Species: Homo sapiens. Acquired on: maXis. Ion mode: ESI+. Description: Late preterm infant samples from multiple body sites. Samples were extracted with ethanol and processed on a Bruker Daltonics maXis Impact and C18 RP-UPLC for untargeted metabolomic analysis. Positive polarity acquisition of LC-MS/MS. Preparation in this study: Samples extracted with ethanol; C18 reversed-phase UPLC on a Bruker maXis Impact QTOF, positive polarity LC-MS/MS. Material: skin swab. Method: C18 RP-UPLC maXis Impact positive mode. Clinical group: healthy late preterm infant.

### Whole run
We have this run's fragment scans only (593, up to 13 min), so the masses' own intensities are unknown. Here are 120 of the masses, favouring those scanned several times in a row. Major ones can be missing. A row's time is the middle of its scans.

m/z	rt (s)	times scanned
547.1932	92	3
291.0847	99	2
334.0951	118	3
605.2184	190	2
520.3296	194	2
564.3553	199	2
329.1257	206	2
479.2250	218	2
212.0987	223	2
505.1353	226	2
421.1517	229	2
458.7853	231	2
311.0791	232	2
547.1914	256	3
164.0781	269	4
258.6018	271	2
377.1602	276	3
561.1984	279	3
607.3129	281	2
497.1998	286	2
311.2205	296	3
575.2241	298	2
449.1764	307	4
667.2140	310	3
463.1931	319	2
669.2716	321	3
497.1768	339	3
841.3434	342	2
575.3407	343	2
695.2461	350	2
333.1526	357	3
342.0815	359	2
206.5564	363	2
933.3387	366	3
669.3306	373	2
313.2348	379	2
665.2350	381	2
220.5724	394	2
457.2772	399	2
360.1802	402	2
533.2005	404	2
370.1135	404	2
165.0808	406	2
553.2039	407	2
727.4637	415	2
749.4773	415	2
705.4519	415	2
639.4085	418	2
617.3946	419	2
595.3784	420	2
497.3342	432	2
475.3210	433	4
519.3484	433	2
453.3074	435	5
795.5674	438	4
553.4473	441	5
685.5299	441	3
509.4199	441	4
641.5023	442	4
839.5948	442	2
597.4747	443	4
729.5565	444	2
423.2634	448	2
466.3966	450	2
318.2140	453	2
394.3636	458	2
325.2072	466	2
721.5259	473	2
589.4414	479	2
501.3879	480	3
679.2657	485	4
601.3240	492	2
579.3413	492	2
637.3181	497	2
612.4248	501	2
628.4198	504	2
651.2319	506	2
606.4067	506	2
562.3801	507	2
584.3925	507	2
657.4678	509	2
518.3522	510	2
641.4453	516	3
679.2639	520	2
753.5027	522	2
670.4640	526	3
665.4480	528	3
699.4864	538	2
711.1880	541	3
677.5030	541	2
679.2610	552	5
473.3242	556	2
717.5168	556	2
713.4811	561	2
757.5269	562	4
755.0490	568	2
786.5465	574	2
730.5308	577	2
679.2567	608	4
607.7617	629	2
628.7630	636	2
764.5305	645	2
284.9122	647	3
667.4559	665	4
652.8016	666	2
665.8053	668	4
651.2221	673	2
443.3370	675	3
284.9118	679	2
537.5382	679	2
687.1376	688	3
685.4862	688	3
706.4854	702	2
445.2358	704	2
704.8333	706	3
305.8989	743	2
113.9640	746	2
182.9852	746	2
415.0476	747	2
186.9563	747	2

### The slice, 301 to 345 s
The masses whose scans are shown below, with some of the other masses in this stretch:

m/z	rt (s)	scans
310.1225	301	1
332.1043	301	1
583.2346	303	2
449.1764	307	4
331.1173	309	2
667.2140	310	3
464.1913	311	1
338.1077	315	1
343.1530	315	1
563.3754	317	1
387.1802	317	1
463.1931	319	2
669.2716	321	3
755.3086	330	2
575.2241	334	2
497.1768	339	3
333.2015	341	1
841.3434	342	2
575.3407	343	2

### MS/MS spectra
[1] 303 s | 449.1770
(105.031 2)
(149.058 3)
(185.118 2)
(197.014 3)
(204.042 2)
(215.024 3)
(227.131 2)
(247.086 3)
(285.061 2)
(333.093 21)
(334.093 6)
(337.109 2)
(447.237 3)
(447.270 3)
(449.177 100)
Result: Tentative composition C21H30NaO9+. (p = 0.73).
Assigned peaks: 105.031 C5H6NaO+ | 185.118 C10H17O3+ | 227.131 C12H19O4+ | 333.093 C15H18NaO7+ (C6H12O2 lost) | 449.177 precursor

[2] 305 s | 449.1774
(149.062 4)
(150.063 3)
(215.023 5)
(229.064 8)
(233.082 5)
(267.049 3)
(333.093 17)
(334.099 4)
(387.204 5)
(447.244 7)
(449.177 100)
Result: Tentative composition C21H30NaO9+. A better scan would help confirm this. (p = 0.88).
Assigned peaks: 233.082 C13H13O4+ | 333.093 C15H18NaO7+ (C6H12O2 lost) | 449.177 precursor

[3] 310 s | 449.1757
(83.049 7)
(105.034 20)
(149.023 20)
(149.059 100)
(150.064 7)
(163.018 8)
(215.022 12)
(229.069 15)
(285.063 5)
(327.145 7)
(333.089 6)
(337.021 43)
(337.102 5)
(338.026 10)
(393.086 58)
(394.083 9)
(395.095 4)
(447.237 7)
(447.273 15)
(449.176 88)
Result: Tentative composition C21H30NaO9+. A better scan would help confirm this. (p = 0.82).
Assigned peaks: 83.049 C5H7O+ | 105.034 C7H5O+ | 285.063 C12H13O8+ (C9H17NaO lost) | 449.176 precursor

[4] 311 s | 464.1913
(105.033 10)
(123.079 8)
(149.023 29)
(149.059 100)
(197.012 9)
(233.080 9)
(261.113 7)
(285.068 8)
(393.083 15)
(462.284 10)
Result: Likely formula C23H26O9 ([M+NH4]+, ion C23H30NO9+). (p = 0.81).
Possible structures (probability): O=C(OCCOCCOCCOCCOCCOc1ccc([N+](=O)[O-])cc1)c1ccccc1 as [M+H]+, p=0.16 | O=C(OCCOCCOCCOCCOC(=O)c1ccccc1C(=O)O)c1ccccc1 as [M+NH4]+ (in silico), p=0.09 | not listed, p=0.75
Assigned peaks: 105.033 C7H5O+ | 123.079 C8H11O+ | 149.023 C8H5O3+ | 149.059 C9H9O2+ | 233.080 C13H13O4+ | 261.113 C15H17O4+

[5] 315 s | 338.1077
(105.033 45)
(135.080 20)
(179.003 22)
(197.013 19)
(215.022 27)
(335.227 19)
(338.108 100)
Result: Tentative composition C18H18NaO5+. The selected precursor is its M+1 isotope peak.

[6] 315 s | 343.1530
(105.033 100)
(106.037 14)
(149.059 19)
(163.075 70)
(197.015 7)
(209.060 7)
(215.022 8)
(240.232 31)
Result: [M+H]+ of C20H22O5; best candidate, uncertain: Di(propylene glycol) dibenzoate, CC(COCC(C)OC(=O)c1ccccc1)OC(=O)c1ccccc1. (p = 0.57). Likely class: Benzene and substituted derivatives.
Possible structures for C20H22O5 [M+H]+ (probability): Di(propylene glycol) dibenzoate, CC(COCC(C)OC(=O)c1ccccc1)OC(=O)c1ccccc1, p=0.57 | 2-(2-benzoyloxypropoxy)propyl benzoate, CC(COC(=O)c1ccccc1)OCC(C)OC(=O)c1ccccc1, p=0.11 | 3-(3-benzoyloxypropoxy)propyl benzoate, O=C(OCCCOCCCOC(=O)c1ccccc1)c1ccccc1, p=0.10 | 2-(1-benzoyloxypropan-2-yloxy)propyl benzoate, CC(COC(=O)c1ccccc1)OC(C)COC(=O)c1ccccc1, p=0.09 | not listed, p=0.13
Assigned peaks: 105.033 C7H5O+ | 149.059 C9H9O2+ (C11H14O3 lost) | 163.075 C10H11O2+ (C10H12O3 lost) | 209.060 C14H9O2+ (C6H14O3 lost)

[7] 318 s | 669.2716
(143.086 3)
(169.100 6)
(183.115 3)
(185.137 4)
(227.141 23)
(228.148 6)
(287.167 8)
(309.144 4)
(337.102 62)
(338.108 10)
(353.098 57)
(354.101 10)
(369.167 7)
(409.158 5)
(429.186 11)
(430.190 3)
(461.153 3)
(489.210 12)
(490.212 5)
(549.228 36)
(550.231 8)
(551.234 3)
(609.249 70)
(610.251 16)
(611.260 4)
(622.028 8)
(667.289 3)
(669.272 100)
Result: Tentative composition C30H46NaO15+. (p = 0.69).
Assigned peaks: 143.086 C11H11+ | 287.167 C18H23O3+ | 309.144 C18H22NaO3+ | 369.167 C20H26NaO5+ | 409.158 C13H29O14+ | 429.186 C22H30NaO7+ | 489.210 C24H34NaO9+ (C6H12O6 lost) | 609.249 C28H42NaO13+ (C2H4O2 lost) | 669.272 precursor

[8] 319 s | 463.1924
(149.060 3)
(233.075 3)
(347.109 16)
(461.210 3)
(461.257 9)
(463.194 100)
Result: Likely formula C22H32O9 ([M+Na]+, ion C22H32NaO9+). A better scan would help confirm this. (p = 0.83).
Assigned peaks: 149.060 C9H9O2+ | 347.109 C16H20NaO7+ (C6H12O2 lost) | 463.194 precursor

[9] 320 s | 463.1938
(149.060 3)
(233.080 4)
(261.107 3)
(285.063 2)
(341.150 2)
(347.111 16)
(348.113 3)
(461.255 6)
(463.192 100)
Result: Likely formula C22H32O9 ([M+Na]+, ion C22H32NaO9+). (p = 0.86).
Assigned peaks: 149.060 C9H9O2+ | 285.063 C12H13O8+ (C10H19NaO lost) | 347.111 C16H20NaO7+ (C6H12O2 lost) | 463.192 precursor

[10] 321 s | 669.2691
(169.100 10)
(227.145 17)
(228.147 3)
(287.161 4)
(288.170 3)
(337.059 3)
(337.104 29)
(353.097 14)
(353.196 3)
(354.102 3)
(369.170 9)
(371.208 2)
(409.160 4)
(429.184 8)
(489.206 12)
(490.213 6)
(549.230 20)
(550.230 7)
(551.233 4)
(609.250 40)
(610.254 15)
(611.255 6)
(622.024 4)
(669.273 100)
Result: Tentative composition C30H46NaO15+. (p = 0.69).
Assigned peaks: 227.145 C16H19O+ | 287.161 C16H24NaO3+ | 369.170 C20H26NaO5+ | 409.160 C13H29O14+ | 429.184 C22H30NaO7+ | 489.206 C24H34NaO9+ (C6H12O6 lost) | 609.250 C28H42NaO13+ (C2H4O2 lost) | 669.273 precursor

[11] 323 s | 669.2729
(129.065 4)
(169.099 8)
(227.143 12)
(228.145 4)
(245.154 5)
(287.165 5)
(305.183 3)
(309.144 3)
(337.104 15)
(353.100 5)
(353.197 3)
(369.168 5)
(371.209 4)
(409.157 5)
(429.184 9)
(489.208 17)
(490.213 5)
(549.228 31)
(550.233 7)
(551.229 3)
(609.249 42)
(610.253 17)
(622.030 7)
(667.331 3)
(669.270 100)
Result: Likely formula C30H46O15 ([M+Na]+, ion C30H46NaO15+). A better scan would help confirm this. (p = 0.71).
Assigned peaks: 309.144 C18H22NaO3+ | 369.168 C20H26NaO5+ | 409.157 C13H29O14+ | 489.208 C24H34NaO9+ (C6H12O6 lost) | 609.249 C28H42NaO13+ (C2H4O2 lost) | 669.270 precursor

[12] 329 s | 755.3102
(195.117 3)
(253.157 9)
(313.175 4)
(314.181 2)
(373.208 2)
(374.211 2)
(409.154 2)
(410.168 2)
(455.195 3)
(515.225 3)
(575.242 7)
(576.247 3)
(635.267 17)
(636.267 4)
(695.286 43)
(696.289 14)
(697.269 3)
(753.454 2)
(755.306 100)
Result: Precursor loses C2H4O2 to 695.286, C6H12O6 to 575.242. No confident formula. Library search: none.

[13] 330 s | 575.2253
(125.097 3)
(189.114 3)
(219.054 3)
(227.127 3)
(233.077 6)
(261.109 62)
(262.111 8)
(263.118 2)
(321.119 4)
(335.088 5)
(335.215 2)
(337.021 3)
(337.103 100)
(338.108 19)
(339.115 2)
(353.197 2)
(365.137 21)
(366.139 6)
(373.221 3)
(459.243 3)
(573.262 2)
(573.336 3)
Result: Tentative composition C31H36NaO9+. (p = 0.60).
Assigned peaks: 233.077 C11H14NaO4+ | 261.109 C13H18NaO4+ | 337.103 C18H18NaO5+

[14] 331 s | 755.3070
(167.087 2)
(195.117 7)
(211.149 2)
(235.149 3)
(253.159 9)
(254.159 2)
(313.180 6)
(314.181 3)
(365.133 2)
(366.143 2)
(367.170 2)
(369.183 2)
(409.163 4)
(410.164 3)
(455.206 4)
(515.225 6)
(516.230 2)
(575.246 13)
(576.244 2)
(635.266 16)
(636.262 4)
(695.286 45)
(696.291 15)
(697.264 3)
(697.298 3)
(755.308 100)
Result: Tentative composition C34H52NaO17+. (p = 0.67).
Assigned peaks: 235.149 C18H19+ | 515.225 C26H36NaO9+ | 575.246 C28H40NaO11+ (C6H12O6 lost) | 695.286 C32H48NaO15+ (C2H4O2 lost) | 697.298 C32H50NaO15+ (C2H2O2 lost) | 755.308 precursor

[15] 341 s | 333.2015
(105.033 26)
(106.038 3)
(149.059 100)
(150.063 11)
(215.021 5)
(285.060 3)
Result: Tentative composition C18H30NaO4+. Another ion of the same compound would help confirm this. (p = 0.76)

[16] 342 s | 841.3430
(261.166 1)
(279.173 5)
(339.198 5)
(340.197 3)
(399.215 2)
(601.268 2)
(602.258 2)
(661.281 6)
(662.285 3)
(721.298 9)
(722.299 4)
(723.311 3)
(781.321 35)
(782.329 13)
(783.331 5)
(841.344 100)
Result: Precursor loses C2H4O2 to 781.321, C6H12O6 to 661.281. No confident formula. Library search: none.

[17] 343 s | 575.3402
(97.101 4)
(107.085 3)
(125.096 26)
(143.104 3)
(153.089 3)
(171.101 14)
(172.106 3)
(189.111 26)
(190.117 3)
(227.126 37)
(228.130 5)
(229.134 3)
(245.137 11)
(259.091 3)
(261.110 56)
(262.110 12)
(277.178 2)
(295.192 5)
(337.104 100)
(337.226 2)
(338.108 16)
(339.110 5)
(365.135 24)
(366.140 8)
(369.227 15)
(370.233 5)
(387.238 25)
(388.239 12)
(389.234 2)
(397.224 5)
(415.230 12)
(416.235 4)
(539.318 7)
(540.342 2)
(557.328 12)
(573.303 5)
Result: Tentative composition C29H51O11+. (p = 0.72).
Assigned peaks: 125.096 C8H13O+ | 171.101 C9H15O3+ | 189.111 C9H17O4+ | 227.126 C12H19O4+ | 245.137 C12H21O5+ | 261.110 C15H17O4+ | 295.192 C17H27O4+ | 369.227 C20H33O6+ | 387.238 C20H35O7+ (C9H16O4 lost) | 397.224 C21H33O7+ (C8H18O4 lost) | 415.230 C21H35O8+ (C8H16O3 lost) | 539.318 C29H47O9+ (2 H2O lost) | 557.328 C29H49O10+ (H2O lost)

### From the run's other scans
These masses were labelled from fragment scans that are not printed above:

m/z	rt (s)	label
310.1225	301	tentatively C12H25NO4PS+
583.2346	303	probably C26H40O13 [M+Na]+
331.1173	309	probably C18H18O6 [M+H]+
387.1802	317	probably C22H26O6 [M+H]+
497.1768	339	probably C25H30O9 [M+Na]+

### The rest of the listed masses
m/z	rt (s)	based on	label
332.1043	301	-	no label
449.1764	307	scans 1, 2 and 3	tentatively C21H30NaO9+
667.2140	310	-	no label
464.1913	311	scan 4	probably C23H26O9 [M+NH4]+
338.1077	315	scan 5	perhaps an isotope peak of C18H18NaO5+
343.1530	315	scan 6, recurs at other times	tentatively Di(propylene glycol) dibenzoate, C20H22O5 [M+H]+, usually a lab contaminant (perhaps background, or a peak's tail)
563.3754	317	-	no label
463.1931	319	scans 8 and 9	probably C22H32O9 [M+Na]+
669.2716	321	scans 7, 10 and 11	probably C30H46O15 [M+Na]+
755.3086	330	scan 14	tentatively C34H52NaO17+
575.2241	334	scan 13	tentatively C31H36NaO9+
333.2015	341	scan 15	tentatively C18H30NaO4+
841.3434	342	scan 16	no label
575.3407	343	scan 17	tentatively C29H51O11+